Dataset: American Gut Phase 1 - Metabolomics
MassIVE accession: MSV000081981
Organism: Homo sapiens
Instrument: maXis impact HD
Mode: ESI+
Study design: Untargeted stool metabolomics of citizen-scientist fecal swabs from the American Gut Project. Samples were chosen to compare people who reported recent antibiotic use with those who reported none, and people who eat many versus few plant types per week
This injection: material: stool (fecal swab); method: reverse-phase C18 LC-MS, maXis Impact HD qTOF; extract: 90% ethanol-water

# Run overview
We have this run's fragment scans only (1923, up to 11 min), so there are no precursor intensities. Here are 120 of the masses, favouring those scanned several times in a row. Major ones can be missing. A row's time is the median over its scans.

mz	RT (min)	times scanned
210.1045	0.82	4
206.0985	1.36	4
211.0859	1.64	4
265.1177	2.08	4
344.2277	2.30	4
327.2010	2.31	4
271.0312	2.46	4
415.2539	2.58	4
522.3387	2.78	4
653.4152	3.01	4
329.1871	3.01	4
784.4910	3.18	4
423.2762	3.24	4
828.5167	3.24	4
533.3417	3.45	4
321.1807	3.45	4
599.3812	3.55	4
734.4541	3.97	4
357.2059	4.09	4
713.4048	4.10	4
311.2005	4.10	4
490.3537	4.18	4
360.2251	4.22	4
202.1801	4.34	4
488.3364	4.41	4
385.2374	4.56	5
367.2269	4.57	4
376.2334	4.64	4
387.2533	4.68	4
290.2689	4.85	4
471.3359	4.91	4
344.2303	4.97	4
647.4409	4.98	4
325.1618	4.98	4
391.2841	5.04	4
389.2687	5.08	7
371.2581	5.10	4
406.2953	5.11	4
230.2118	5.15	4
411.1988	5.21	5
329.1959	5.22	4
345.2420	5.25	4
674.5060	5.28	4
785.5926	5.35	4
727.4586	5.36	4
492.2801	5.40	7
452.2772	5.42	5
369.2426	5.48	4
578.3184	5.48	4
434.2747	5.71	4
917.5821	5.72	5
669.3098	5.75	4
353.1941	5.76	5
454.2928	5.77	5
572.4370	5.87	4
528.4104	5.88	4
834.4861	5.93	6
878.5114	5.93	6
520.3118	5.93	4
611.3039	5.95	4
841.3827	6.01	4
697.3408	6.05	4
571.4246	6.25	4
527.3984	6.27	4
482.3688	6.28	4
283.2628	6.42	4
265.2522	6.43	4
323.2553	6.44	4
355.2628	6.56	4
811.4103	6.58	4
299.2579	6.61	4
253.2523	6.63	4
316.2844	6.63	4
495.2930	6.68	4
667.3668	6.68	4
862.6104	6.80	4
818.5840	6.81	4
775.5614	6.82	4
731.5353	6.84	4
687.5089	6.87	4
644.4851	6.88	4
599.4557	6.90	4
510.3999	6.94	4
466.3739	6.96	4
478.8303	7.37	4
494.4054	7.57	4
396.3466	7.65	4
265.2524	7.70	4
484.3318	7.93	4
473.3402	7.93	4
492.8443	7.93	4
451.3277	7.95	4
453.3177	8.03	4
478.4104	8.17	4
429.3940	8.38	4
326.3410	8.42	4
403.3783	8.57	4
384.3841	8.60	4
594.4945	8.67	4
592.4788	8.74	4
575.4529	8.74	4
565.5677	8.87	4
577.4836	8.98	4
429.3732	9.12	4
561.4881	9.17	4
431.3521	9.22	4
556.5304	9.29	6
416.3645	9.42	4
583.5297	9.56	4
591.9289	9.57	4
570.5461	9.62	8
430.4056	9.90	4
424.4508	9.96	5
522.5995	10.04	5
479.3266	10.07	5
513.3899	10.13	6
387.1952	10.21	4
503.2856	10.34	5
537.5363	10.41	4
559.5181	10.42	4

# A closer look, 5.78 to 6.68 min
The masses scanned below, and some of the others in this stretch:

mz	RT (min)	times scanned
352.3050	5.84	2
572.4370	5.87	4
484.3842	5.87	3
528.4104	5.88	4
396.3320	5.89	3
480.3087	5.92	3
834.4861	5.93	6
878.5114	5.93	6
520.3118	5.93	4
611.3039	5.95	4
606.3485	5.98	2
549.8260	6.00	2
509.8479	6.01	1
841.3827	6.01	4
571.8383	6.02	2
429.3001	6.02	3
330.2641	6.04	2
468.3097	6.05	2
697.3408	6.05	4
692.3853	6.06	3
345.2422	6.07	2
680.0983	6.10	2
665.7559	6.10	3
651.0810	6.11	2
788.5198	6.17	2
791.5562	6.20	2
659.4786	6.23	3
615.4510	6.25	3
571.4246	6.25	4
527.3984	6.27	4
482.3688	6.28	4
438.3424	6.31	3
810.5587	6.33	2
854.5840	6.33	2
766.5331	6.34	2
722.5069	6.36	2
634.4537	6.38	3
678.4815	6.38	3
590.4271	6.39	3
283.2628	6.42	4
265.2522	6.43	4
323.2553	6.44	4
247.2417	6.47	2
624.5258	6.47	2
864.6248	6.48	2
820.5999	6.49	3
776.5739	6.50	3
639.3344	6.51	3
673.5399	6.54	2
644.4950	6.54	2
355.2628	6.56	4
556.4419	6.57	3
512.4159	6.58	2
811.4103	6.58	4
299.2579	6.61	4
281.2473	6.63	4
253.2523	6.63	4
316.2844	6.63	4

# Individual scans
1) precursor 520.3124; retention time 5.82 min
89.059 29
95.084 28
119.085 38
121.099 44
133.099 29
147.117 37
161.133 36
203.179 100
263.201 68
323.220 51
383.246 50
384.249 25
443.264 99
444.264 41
Composition C25H46NO10+; not identified further. A better scan would help confirm this. (p = 0.94).
Assigned peaks: m/z 119.085 C9H11+ | m/z 147.117 C11H15+ | m/z 161.133 C12H17+ | m/z 203.179 C15H23+ | m/z 323.220 C19H31O4+ | m/z 383.246 C24H33NO3+• | m/z 443.264 C23H39O8+

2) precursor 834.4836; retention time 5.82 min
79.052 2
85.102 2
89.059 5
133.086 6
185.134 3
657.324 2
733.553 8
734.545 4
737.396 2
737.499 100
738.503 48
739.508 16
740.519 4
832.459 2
Small ions: 89.059 C4H9O2+.

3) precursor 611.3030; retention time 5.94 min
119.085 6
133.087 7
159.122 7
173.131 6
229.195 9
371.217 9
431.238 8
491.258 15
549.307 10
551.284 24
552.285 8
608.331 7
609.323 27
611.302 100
Ion formula probably C29H48NaO12+. A better scan would help confirm this.

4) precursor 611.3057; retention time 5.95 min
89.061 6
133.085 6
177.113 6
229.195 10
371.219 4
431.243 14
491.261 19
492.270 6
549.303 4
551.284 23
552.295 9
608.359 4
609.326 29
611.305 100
Ion formula probably C29H48NaO12+. A better scan would help confirm this. (p = 0.85).
Assigned peaks: m/z 229.195 C17H25+ | m/z 371.219 C21H32NaO4+ | m/z 491.261 C25H40NaO8+ | m/z 549.303 C28H46NaO9+ | m/z 611.305 C29H48NaO12+ precursor

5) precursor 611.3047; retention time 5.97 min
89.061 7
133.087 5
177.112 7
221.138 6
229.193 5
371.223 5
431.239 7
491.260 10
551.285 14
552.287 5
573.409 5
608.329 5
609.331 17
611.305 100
Ion formula probably C29H48NaO12+. A better scan would help confirm this.

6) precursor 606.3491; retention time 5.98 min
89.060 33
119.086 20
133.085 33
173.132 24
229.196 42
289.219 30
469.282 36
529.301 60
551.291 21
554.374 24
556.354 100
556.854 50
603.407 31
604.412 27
Ion formula probably C29H52NO12+. A better scan would help confirm this.

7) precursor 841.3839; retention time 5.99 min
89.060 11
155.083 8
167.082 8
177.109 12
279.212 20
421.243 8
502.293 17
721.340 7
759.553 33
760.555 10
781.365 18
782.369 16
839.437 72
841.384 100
Ion formula probably C39H62NaO18+. Another ion of the same compound would help confirm this.

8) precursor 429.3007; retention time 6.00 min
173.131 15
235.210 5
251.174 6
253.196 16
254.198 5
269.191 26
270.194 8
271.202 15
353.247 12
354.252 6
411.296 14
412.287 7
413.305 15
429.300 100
Composition C27H41O4+; not identified further. A better scan would help confirm this.

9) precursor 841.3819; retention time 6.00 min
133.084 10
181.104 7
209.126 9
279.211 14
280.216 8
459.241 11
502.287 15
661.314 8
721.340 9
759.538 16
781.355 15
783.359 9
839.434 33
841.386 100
Ion formula probably C39H62NaO18+. Another ion of the same compound would help confirm this.

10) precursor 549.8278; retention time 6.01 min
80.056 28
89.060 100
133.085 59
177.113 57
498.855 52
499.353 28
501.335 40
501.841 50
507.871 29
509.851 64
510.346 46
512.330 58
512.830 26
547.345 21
No confident match or formula.

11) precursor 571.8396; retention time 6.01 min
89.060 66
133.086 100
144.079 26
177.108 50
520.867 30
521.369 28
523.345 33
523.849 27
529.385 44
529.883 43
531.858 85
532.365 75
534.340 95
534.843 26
Small ions: 89.060 C4H9O2+. Often a marker: 89.060 (polyethylene glycol unit); isomers are possible.

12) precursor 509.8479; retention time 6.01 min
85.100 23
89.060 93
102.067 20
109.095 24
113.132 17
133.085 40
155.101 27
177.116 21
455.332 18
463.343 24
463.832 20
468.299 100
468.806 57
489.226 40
Small ions: 113.132 C8H17+.

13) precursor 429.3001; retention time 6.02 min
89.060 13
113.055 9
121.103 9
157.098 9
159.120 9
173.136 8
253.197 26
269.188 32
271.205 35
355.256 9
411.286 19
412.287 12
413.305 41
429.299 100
Ion formula probably C27H41O4+.

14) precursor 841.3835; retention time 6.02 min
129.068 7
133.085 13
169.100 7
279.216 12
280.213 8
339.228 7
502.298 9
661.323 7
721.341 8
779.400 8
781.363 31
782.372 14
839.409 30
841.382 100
Ion formula probably C41H54N8NaO10+. (p = 0.59).
Assigned peaks: m/z 280.213 C14H26N5O+ | m/z 781.363 C39H50N8NaO8+ | m/z 841.382 C41H54N8NaO10+ precursor

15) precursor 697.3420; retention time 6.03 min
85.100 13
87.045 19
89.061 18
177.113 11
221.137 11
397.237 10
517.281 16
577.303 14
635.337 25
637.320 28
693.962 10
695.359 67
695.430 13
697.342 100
Ion formula probably C33H54NaO14+. A better scan would help confirm this.

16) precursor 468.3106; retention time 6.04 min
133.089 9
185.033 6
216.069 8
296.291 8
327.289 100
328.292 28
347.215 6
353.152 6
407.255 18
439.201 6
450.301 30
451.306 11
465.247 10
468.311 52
Ion formula probably C29H42NO4+.

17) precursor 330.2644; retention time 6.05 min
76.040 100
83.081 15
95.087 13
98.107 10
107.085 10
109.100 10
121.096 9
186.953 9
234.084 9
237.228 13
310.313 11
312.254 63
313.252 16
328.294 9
Tentatively 3-hydroxyhexadecanoyl glycine, CCCCCCCCCCCCCC(O)CC(=O)NCC(=O)O or a related isomer (C18H35NO4, [M+H]+). (p = 0.58). Likely class: Carboxylic acids and derivatives.
Ranked candidates for C18H35NO4 [M+H]+: 3-hydroxyhexadecanoyl glycine, CCCCCCCCCCCCCC(O)CC(=O)NCC(=O)O, p=0.14 | other, p=0.86
Assigned peaks: m/z 76.040 C2H6NO2+ | m/z 107.085 C8H11+ | m/z 312.254 C18H34NO3+

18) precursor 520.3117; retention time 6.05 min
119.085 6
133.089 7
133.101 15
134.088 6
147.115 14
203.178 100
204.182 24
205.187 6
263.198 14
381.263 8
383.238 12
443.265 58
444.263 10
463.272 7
Ion formula probably C25H46NO10+.

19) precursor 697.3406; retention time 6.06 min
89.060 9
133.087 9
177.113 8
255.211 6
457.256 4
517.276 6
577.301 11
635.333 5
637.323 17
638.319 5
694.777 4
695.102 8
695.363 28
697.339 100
Ion formula probably C33H54NaO14+. A better scan would help confirm this.

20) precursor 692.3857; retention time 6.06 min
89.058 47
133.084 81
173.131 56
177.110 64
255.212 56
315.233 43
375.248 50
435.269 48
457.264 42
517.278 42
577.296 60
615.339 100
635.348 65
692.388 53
Ion formula probably C33H58NO14+. A better scan would help confirm this.

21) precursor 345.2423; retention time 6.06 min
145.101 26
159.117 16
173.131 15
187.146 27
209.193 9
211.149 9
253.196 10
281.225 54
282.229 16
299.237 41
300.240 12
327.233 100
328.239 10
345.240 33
Composition C22H33O3+; not identified further. A better scan would help confirm this.

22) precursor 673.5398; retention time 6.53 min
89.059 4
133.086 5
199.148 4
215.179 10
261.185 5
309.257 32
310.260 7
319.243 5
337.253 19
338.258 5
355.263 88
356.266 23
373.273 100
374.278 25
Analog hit: *OC1CCC2(C)C(C1)CC(O)C1C2CC(O)C2(C)C(C(C)CCC(=O)O)CCC12 with * = one 14:1 acyl chain | [M+H]+ | delta +56.0626 | +C4H8. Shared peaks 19, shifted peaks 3. Likely C42H72O6, observed as [M+H]+. The scaffold is a hypothesis.
Assigned peaks: m/z 199.148 C15H19+ | m/z 215.179 C16H23+ | m/z 261.185 C17H25O2+ | m/z 319.243 C24H31+ | m/z 337.253 C24H33O+ | m/z 355.263 C24H35O2+ | m/z 373.273 C24H37O3+

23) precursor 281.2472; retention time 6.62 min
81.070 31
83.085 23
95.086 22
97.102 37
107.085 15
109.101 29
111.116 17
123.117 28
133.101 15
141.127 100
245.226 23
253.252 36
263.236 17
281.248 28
Composition C18H33O2+; not identified further. (p = 1.00).
Assigned peaks: m/z 81.070 C6H9+ | m/z 83.085 C6H11+ | m/z 95.086 C7H11+ | m/z 97.102 C7H13+ | m/z 107.085 C8H11+ | m/z 109.101 C8H13+ | m/z 111.116 C8H15+ | m/z 123.117 C9H15+ | m/z 141.127 C9H17O+ | m/z 245.226 C18H29+ | m/z 253.252 C17H33O+ | m/z 263.236 C18H31O+ | m/z 281.248 C18H33O2+ precursor

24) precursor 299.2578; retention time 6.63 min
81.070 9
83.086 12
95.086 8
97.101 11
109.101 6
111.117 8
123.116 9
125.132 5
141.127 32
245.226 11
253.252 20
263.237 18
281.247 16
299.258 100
Composition C18H35O3+; not identified further. (p = 1.00). Likely class: Fatty Acyls.
Assigned peaks: m/z 81.070 C6H9+ | m/z 83.086 C6H11+ | m/z 95.086 C7H11+ | m/z 97.101 C7H13+ | m/z 109.101 C8H13+ | m/z 111.117 C8H15+ | m/z 123.116 C9H15+ | m/z 125.132 C9H17+ | m/z 141.127 C9H17O+ | m/z 245.226 C18H29+ | m/z 253.252 C17H33O+ | m/z 263.237 C18H31O+ | m/z 281.247 C18H33O2+ | m/z 299.258 C18H35O3+ precursor

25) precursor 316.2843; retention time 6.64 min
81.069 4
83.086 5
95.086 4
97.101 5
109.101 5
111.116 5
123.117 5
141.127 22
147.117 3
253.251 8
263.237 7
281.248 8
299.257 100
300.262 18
Likely formula C18H34O3 ([M+NH4]+, ion C18H38NO3+). (p = 0.97). Likely class: Fatty Acyls.
Ranked candidates for C18H34O3 [M+NH4]+: 10-Oxooctadecanoic acid, CCCCCCCCC(=O)CCCCCCCCC(=O)O, p=0.28 | FA 18:1+1O, CCCCCCCCC1OC1CCCCCCCC(=O)O, p=0.05 | other, p=0.67
Assigned peaks: m/z 81.069 C6H9+ | m/z 83.086 C6H11+ | m/z 95.086 C7H11+ | m/z 97.101 C7H13+ | m/z 109.101 C8H13+ | m/z 111.116 C8H15+ | m/z 123.117 C9H15+ | m/z 141.127 C9H17O+ | m/z 253.251 C17H33O+ | m/z 263.237 C18H31O+ | m/z 281.248 C18H33O2+ | m/z 299.257 C18H35O3+

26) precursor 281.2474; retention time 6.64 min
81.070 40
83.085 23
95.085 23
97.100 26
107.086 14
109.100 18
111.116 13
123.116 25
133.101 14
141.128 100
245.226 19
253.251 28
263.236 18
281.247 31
Comes out with scan 25, and the two masses fit one molecule, C18H34O3, as [M+NH4]+ there and [M+H-H2O]+ here. That would make the ion C18H33O2+.
Assigned peaks: m/z 81.070 C6H9+ | m/z 83.085 C6H11+ | m/z 95.085 C7H11+ | m/z 97.100 C7H13+ | m/z 109.100 C8H13+ | m/z 111.116 C8H15+ | m/z 123.116 C9H15+ | m/z 141.128 C9H17O+ | m/z 245.226 C18H29+ | m/z 263.236 C18H31O+ | m/z 281.247 C18H33O2+ precursor

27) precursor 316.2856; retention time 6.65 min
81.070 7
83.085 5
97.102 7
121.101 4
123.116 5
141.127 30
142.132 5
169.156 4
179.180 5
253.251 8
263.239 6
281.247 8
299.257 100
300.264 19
Likely formula C18H34O3 ([M+NH4]+, ion C18H38NO3+). (p = 0.96). Likely class: Fatty Acyls.
Ranked candidates for C18H34O3 [M+NH4]+: 10-Oxooctadecanoic acid, CCCCCCCCC(=O)CCCCCCCCC(=O)O, p=0.28 | FA 18:1+1O, CCCCCCCCC1OC1CCCCCCCC(=O)O, p=0.05 | other, p=0.67
Assigned peaks: m/z 81.070 C6H9+ | m/z 83.085 C6H11+ | m/z 97.102 C7H13+ | m/z 123.116 C9H15+ | m/z 141.127 C9H17O+ | m/z 281.247 C18H33O2+ | m/z 299.257 C18H35O3+

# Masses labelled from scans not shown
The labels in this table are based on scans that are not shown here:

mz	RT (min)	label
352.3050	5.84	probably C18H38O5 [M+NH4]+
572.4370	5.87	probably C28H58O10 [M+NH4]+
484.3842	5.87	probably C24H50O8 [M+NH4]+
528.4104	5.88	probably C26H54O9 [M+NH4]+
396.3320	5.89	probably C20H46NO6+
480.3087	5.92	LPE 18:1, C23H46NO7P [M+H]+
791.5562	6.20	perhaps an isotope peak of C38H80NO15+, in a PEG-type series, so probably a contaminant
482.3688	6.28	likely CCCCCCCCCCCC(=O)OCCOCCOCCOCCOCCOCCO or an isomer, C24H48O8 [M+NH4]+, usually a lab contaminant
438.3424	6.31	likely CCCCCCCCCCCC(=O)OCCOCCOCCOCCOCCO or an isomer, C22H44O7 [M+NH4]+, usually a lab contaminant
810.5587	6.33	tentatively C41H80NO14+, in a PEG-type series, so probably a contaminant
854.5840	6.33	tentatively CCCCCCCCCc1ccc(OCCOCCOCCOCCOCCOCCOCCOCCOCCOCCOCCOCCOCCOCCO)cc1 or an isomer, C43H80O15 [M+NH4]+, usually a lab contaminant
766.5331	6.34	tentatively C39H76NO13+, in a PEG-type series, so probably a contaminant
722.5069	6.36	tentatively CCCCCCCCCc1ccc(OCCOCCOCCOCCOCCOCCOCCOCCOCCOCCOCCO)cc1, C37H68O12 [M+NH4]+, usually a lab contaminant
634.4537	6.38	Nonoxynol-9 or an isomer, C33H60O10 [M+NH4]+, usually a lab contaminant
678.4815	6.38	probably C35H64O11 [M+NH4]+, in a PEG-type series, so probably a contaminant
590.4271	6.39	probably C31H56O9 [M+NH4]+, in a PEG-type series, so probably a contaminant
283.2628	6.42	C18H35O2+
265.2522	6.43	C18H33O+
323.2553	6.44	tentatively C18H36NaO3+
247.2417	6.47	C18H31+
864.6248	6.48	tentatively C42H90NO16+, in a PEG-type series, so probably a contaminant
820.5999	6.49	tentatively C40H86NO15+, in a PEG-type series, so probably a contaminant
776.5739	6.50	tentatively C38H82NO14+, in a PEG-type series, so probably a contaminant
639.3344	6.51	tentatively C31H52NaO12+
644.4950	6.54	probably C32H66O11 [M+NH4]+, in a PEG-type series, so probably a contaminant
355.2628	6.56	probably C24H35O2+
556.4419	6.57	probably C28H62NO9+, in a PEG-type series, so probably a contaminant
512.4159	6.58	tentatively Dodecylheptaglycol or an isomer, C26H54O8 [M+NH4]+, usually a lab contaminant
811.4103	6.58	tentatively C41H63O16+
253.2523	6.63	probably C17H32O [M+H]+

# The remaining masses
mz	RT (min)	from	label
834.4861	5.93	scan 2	no label
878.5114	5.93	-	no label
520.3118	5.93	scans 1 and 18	probably C25H46NO10+
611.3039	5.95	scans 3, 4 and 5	tentatively C29H48NaO12+
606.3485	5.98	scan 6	tentatively C29H52NO12+
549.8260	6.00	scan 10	no label
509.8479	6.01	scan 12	no label
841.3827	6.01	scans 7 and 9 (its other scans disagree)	tentatively C39H62NaO18+
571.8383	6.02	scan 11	no label
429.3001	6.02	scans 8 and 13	probably C27H41O4+
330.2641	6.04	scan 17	tentatively 3-hydroxyhexadecanoyl glycine or an isomer, C18H35NO4 [M+H]+
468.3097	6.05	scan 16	tentatively C29H42NO4+
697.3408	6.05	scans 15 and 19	tentatively C33H54NaO14+
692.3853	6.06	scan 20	tentatively C33H58NO14+
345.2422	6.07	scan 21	probably C22H33O3+
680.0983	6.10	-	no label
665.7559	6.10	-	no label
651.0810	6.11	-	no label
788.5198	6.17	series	likely a PEG-type polymer or detergent, in a series 44.026 Da apart in neutral mass
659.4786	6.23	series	likely a PEG-type polymer or detergent, in a series 44.026 Da apart in neutral mass
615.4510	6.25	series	likely a PEG-type polymer or detergent, in a series 44.026 Da apart in neutral mass
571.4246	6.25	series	likely a PEG-type polymer or detergent, in a series 44.026 Da apart in neutral mass
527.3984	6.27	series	likely a PEG-type polymer or detergent, in a series 44.026 Da apart in neutral mass
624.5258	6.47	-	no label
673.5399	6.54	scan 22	probably C42H72O6 [M+H]+
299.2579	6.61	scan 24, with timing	probably [M+H]+ of the molecule that gives 316.2844 (C18H34O3)
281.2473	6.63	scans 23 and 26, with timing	probably [M+H-H2O]+ of the molecule that gives 316.2844 (C18H34O3)
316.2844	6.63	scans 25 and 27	probably C18H34O3 [M+NH4]+

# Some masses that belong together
- At 6.63 min, 3 masses probably come from one molecule, C18H34O3: 316.2844 [M+NH4]+, 299.2579 [M+H]+ and 281.2473 [M+H-H2O]+.